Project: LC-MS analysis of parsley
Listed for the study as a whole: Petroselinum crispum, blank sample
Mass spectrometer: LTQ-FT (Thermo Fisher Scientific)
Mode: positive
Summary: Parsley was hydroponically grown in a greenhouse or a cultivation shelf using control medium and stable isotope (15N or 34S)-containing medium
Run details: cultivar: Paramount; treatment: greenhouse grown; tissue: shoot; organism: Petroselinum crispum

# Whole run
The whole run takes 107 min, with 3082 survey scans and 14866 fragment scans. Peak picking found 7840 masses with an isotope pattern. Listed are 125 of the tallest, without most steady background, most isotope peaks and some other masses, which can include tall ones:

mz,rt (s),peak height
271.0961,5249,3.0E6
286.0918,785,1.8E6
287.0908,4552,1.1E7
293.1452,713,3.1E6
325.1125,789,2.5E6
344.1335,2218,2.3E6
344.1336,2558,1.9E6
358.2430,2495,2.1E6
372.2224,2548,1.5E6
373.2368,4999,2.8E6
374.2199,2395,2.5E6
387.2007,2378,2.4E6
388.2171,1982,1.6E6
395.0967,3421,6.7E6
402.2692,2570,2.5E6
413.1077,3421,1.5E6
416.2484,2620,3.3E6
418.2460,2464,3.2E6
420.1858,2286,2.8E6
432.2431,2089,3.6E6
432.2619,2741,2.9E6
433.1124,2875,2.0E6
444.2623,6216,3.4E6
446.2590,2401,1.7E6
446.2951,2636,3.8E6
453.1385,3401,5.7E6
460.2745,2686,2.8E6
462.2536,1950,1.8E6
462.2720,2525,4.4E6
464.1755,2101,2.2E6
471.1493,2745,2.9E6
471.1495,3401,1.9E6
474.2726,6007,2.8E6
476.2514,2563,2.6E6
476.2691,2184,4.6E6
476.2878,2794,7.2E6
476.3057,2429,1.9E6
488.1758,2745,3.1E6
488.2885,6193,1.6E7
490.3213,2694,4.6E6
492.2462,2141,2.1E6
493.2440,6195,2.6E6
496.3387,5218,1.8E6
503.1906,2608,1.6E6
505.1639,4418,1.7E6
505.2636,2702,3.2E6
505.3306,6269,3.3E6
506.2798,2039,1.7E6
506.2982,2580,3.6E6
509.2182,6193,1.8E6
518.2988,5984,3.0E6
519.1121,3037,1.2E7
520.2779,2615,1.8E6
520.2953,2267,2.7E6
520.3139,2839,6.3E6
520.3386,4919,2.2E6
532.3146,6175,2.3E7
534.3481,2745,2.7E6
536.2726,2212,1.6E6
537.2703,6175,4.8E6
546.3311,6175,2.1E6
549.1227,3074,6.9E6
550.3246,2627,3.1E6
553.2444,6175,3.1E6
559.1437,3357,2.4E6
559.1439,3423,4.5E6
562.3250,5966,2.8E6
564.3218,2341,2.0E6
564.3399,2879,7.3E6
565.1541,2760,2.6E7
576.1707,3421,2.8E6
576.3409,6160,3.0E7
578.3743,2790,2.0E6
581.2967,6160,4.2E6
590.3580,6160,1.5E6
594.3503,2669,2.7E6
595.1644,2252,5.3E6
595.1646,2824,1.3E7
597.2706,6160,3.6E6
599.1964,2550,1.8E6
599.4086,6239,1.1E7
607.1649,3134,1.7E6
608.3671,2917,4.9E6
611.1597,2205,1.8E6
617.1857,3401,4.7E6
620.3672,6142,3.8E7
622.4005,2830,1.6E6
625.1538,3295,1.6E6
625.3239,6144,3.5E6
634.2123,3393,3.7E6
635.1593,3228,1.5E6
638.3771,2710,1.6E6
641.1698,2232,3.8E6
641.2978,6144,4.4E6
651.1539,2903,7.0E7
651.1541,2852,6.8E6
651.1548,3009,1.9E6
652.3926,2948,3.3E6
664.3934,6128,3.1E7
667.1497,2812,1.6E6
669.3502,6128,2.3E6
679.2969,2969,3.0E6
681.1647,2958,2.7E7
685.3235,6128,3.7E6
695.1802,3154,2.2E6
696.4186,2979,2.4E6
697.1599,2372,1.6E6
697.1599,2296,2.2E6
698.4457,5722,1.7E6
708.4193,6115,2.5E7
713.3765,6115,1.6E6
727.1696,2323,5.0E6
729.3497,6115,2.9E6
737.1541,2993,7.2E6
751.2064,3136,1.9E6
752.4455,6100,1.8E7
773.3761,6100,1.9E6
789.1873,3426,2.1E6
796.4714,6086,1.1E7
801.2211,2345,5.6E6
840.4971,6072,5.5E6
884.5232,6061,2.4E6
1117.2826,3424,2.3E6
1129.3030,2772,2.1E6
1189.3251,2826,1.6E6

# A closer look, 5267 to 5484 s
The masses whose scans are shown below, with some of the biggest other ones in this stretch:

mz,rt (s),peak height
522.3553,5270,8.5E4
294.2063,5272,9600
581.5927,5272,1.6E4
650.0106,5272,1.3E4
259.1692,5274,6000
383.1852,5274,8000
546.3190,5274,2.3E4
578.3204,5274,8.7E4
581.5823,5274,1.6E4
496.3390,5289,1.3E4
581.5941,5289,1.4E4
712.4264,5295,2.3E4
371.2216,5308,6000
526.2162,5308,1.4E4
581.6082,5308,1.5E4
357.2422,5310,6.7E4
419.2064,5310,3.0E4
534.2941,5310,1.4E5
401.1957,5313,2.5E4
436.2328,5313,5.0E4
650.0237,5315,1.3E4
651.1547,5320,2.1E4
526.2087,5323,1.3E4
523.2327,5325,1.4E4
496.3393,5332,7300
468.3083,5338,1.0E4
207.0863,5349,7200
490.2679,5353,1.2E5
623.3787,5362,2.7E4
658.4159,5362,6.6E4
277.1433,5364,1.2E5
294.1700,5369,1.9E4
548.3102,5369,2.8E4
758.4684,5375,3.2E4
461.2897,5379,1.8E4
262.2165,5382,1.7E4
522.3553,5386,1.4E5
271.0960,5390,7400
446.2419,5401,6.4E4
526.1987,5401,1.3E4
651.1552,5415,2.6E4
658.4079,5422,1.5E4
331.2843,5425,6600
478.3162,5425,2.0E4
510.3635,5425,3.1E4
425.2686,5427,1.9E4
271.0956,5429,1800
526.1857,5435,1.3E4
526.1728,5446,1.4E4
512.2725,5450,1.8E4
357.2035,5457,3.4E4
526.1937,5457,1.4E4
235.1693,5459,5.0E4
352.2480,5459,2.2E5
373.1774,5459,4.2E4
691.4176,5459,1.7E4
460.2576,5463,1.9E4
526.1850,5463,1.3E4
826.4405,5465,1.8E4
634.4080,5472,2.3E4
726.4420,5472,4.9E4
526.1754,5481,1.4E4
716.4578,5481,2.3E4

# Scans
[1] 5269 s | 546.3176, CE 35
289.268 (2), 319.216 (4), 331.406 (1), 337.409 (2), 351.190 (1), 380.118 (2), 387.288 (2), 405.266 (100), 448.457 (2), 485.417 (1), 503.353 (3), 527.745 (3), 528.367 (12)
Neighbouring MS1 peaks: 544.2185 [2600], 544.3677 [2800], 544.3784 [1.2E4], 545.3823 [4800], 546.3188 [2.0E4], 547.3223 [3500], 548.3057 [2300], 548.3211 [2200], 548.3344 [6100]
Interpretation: Ion formula probably C27H49NO8P+. This scan alone may not settle the call.

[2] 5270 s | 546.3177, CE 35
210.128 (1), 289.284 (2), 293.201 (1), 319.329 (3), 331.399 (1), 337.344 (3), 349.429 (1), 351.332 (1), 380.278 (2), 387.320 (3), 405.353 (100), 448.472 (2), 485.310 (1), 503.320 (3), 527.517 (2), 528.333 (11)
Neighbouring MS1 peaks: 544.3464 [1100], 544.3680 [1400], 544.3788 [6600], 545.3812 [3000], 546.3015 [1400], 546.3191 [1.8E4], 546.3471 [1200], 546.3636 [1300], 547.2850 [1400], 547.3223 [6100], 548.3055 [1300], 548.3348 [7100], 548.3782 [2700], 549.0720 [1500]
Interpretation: Tentatively the lipid PE 22:3 (C27H48NO8P, [M+H]+). This scan alone may not settle the call. Confidence 0.69.

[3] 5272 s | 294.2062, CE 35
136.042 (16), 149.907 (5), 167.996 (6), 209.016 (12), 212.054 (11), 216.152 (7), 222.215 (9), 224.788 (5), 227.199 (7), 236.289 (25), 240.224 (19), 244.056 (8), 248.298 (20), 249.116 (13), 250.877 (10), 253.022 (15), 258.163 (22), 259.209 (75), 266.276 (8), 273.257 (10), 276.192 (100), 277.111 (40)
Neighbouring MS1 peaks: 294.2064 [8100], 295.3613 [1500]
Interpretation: Ion formula probably C17H28NO3+. Some main peaks are unassigned, so the spectrum may be mixed.

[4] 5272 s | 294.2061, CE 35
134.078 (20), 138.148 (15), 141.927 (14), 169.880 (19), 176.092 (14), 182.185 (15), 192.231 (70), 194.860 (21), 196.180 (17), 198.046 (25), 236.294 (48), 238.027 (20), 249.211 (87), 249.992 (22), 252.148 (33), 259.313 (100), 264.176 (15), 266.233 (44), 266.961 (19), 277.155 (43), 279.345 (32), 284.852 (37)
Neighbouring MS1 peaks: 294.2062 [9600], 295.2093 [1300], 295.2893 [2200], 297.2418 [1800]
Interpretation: Ion formula probably C17H28NO3+. Some main peaks are unassigned, so the spectrum may be mixed.

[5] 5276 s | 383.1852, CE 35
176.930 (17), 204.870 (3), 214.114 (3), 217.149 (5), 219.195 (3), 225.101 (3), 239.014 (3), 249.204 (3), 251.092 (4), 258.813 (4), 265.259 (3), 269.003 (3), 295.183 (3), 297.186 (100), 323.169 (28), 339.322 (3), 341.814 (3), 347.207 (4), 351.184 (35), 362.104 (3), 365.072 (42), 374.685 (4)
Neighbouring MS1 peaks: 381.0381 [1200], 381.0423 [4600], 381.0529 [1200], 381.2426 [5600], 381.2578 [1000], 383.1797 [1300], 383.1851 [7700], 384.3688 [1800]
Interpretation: Ion formula probably C23H27O5+. Some main peaks are unassigned, so the spectrum may be mixed.

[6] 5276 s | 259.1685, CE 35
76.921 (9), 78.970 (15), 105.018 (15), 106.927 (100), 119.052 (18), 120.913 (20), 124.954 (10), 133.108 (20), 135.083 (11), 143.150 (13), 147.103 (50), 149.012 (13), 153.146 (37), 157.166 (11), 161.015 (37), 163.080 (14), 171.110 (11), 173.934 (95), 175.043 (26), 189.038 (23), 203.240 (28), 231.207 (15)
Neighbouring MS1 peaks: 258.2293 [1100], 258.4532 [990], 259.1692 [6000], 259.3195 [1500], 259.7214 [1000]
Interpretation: No formula scored well. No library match.

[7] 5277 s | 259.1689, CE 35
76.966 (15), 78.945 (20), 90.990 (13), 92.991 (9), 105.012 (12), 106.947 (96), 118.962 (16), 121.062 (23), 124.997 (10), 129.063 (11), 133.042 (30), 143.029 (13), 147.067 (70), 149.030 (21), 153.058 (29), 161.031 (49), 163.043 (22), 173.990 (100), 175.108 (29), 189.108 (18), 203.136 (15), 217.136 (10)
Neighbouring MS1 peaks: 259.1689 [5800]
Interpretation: No formula scored well. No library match.

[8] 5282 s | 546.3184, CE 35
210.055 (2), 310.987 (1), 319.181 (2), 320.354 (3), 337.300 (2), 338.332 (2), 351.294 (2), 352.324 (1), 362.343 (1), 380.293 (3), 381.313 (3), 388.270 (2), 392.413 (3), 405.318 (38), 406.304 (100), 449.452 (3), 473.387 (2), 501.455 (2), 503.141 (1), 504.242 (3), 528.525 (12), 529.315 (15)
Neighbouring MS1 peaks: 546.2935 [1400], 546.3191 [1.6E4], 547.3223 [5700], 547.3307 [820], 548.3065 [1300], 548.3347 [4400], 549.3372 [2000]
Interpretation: Ion formula probably C27H49NO8P+. This scan alone may not settle the call.

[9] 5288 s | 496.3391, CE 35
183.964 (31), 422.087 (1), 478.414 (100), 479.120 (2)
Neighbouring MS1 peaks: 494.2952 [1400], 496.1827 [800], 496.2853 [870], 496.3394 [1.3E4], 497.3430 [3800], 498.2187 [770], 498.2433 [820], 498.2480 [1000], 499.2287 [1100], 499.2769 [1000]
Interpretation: Ion formula probably C24H51NO7P+. Some main peaks are unassigned, so the spectrum may be mixed.

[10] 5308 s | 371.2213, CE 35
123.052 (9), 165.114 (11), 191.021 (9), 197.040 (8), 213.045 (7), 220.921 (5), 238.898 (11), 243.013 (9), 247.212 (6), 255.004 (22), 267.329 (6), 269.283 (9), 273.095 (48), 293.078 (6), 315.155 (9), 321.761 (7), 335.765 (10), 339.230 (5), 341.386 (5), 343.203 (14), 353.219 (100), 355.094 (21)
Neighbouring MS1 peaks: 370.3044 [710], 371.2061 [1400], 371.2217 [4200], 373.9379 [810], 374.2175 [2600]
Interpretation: Ion formula probably C23H31O4+. Some main peaks are unassigned, so the spectrum may be mixed.

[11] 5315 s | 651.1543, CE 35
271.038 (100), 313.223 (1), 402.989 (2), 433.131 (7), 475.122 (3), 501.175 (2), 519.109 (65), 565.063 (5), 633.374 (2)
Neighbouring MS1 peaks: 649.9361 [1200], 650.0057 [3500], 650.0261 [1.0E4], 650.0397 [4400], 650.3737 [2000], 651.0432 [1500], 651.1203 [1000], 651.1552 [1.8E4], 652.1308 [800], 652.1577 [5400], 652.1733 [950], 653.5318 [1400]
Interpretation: Formula candidates: C23H32N4O16P+, score 0.18. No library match.

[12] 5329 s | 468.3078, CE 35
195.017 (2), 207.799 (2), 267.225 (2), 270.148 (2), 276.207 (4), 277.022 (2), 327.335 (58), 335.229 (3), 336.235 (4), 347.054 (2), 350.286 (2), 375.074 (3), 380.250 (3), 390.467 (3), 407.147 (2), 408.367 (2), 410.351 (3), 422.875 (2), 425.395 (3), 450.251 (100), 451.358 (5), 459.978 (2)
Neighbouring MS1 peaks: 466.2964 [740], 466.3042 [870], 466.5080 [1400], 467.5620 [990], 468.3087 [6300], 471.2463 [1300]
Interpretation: Ion formula probably C22H47NO7P+. Some main peaks are unassigned, so the spectrum may be mixed.

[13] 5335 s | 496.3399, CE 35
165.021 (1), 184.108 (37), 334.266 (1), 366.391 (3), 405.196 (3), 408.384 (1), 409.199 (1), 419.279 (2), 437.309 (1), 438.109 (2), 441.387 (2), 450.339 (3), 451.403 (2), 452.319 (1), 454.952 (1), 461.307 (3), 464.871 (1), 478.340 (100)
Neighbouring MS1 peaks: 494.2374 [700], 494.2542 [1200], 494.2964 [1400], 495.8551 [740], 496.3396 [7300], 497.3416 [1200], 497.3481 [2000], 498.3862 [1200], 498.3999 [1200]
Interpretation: Ion formula probably C24H51NO7P+. This scan alone may not settle the call. Some main peaks are unassigned, so the spectrum may be mixed.

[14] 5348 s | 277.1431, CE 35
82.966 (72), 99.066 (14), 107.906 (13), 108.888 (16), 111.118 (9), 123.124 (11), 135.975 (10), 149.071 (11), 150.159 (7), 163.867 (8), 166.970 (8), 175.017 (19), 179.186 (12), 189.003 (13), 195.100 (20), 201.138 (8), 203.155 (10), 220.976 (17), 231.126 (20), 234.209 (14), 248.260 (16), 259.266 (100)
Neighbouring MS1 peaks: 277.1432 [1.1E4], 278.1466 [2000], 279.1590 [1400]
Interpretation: No formula scored well. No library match.

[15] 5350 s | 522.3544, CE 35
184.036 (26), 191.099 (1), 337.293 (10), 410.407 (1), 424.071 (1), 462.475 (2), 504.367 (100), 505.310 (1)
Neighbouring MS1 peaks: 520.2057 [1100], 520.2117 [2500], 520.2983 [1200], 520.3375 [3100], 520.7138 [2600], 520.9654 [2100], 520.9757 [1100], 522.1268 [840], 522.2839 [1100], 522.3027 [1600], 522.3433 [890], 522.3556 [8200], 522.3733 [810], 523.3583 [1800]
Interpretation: Ion formula probably C26H53NO7P+. Some main peaks are unassigned, so the spectrum may be mixed.

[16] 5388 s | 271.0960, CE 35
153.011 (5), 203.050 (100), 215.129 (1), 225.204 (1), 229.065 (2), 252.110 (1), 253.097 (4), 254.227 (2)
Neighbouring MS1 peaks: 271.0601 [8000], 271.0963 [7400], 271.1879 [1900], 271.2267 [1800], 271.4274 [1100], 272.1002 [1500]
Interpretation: Ion formula probably C16H15O4+. Confidence 0.58. The spectrum may be mixed.
Structure candidates for C16H14O4 [M+H]+, most likely first:
Imperatorin, CC(C)=CCOc1c2occc2cc2ccc(=O)oc12: 0.28
not listed: 0.72

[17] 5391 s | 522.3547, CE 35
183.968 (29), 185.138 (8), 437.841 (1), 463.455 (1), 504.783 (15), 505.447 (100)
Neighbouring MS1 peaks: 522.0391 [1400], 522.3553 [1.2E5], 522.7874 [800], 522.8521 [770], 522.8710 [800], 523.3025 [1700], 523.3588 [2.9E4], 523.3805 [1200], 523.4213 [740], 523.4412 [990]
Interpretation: Ion formula C26H53NO7P+; adduct and structure open. This scan alone may not settle the call. Some main peaks are unassigned, so the spectrum may be mixed.

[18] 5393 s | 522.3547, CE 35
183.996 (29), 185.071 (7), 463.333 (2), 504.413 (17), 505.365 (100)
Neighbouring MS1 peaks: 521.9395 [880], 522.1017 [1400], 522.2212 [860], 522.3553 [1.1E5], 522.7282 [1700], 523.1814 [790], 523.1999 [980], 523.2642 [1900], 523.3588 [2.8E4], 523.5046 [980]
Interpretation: Ion formula C26H53NO7P+; adduct and structure open. This scan alone may not settle the call. Some main peaks are unassigned, so the spectrum may be mixed.

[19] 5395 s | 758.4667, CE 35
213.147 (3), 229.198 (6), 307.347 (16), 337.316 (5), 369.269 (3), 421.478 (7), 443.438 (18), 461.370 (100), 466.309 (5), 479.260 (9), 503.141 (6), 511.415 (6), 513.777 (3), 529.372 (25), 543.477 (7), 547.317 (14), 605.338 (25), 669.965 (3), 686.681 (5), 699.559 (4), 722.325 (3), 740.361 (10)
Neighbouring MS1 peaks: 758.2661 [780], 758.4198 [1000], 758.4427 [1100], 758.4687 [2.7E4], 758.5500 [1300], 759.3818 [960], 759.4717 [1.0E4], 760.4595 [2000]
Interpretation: Formula candidates: C43H70NO6P2+, score 0.20. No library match.

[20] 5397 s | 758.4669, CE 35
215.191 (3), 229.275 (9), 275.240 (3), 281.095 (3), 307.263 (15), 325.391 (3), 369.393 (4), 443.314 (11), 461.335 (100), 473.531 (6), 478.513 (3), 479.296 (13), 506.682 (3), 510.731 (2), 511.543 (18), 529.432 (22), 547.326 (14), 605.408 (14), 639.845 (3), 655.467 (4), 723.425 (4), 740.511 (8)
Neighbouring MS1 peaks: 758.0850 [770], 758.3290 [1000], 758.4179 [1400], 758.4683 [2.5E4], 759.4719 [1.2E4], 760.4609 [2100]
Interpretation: Ion formula probably C39H68NO13+. Confidence 0.66.
Annotated peaks:
307.263 C20H35O2+
443.314 C28H43O4+
605.408 C38H55NO5+•

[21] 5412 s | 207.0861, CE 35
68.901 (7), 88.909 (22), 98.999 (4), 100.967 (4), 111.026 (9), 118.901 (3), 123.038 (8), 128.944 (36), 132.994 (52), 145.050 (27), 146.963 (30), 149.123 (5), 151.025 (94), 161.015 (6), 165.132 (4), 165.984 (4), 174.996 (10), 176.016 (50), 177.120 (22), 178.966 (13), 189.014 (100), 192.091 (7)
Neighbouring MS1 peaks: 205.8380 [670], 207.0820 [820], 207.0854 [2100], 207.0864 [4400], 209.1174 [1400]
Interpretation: Mass differences fit C4H8 to 151.025. No formula scored well. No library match.

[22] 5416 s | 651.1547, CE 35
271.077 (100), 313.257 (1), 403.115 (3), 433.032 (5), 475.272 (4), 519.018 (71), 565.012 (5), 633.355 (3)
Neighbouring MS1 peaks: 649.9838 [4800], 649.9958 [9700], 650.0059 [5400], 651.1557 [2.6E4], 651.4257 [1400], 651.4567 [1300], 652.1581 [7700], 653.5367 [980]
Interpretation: Formula candidates: C23H32N4O16P+, score 0.12. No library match.

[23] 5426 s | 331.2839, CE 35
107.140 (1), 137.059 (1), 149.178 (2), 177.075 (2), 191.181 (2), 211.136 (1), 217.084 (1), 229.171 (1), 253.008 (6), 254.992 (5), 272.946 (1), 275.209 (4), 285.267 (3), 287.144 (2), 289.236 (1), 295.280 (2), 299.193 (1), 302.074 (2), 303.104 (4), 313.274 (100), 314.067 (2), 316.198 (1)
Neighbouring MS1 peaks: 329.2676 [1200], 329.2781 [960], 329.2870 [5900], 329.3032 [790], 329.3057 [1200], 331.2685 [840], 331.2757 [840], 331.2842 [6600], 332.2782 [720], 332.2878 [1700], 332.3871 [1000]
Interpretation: Ion formula probably C19H39O4+. Confidence 0.88.
Annotated peaks:
313.274 C19H37O3+ (H2O lost)

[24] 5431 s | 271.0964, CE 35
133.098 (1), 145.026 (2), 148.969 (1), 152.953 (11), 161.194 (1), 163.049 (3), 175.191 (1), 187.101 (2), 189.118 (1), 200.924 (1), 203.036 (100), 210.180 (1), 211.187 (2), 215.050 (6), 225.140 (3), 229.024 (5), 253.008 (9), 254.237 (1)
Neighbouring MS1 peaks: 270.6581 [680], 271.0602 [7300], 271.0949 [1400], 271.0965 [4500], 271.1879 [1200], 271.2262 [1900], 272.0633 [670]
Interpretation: Likely formula C16H14O4 ([M+H]+, ion C16H15O4+). The spectrum may be mixed.

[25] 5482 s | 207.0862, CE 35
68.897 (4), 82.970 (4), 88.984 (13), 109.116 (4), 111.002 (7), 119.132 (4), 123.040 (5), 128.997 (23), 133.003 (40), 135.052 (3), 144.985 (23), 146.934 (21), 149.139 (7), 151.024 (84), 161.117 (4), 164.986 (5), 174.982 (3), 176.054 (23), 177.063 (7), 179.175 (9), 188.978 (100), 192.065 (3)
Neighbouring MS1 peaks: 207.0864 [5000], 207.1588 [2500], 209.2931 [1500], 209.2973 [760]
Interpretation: Mass differences fit C4H8 to 151.024. No formula scored well. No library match.

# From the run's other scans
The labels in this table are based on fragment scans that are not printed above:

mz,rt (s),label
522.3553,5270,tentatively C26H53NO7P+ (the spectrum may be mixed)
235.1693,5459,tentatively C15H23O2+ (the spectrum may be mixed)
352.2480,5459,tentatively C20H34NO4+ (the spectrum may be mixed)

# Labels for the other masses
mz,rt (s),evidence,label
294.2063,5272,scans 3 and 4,tentatively C17H28NO3+ (the spectrum may be mixed)
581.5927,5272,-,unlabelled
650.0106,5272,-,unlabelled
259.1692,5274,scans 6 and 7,unlabelled
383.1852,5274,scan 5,tentatively C23H27O5+ (the spectrum may be mixed)
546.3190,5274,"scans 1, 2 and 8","tentatively PE 22:3, C27H48NO8P [M+H]+"
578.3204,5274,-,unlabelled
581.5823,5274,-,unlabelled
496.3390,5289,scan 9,tentatively C24H51NO7P+ (the spectrum may be mixed)
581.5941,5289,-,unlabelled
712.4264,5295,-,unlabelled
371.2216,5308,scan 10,tentatively C23H31O4+ (the spectrum may be mixed)
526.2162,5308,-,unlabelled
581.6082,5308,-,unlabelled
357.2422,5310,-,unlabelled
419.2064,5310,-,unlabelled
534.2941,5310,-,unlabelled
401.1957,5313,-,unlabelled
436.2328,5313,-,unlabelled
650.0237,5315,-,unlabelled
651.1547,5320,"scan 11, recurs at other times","unlabelled (perhaps background, or a peak's tail)"
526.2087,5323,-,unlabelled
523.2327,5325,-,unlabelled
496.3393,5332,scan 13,tentatively C24H51NO7P+ (the spectrum may be mixed)
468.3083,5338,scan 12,tentatively C22H47NO7P+ (the spectrum may be mixed)
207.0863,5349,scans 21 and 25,unlabelled
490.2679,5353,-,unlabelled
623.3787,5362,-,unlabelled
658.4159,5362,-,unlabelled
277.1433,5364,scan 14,unlabelled
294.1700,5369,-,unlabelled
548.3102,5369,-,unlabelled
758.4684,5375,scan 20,tentatively C39H68NO13+
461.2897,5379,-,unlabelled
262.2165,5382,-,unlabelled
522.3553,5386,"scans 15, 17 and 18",tentatively C26H53NO7P+ (the spectrum may be mixed)
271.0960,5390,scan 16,tentatively C16H15O4+ (the spectrum may be mixed)
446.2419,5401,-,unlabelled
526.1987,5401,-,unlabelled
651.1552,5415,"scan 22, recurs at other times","unlabelled (perhaps background, or a peak's tail)"
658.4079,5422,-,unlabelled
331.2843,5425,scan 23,tentatively C19H39O4+
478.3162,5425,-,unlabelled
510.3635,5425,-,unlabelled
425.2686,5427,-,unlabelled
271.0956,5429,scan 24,probably C16H14O4 [M+H]+ (the spectrum may be mixed)
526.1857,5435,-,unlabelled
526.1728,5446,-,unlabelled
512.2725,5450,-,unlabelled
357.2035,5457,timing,probably [M+Na]+ of the molecule that gives 352.2480 (tentatively C20H30O4)
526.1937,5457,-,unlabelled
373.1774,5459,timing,probably [M+K]+ of the molecule that gives 352.2480 (tentatively C20H30O4)
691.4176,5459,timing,probably [2M+Na]+ of the molecule that gives 352.2480 (tentatively C20H30O4)
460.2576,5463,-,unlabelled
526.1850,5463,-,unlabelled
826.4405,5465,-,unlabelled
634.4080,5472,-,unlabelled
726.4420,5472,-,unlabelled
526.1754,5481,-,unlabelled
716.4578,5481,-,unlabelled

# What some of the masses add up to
- At 5459 s, 4 masses probably come from one molecule, C20H30O4: 352.2480 [M+NH4]+, 357.2035 [M+Na]+, 373.1774 [M+K]+ and 691.4176 [2M+Na]+.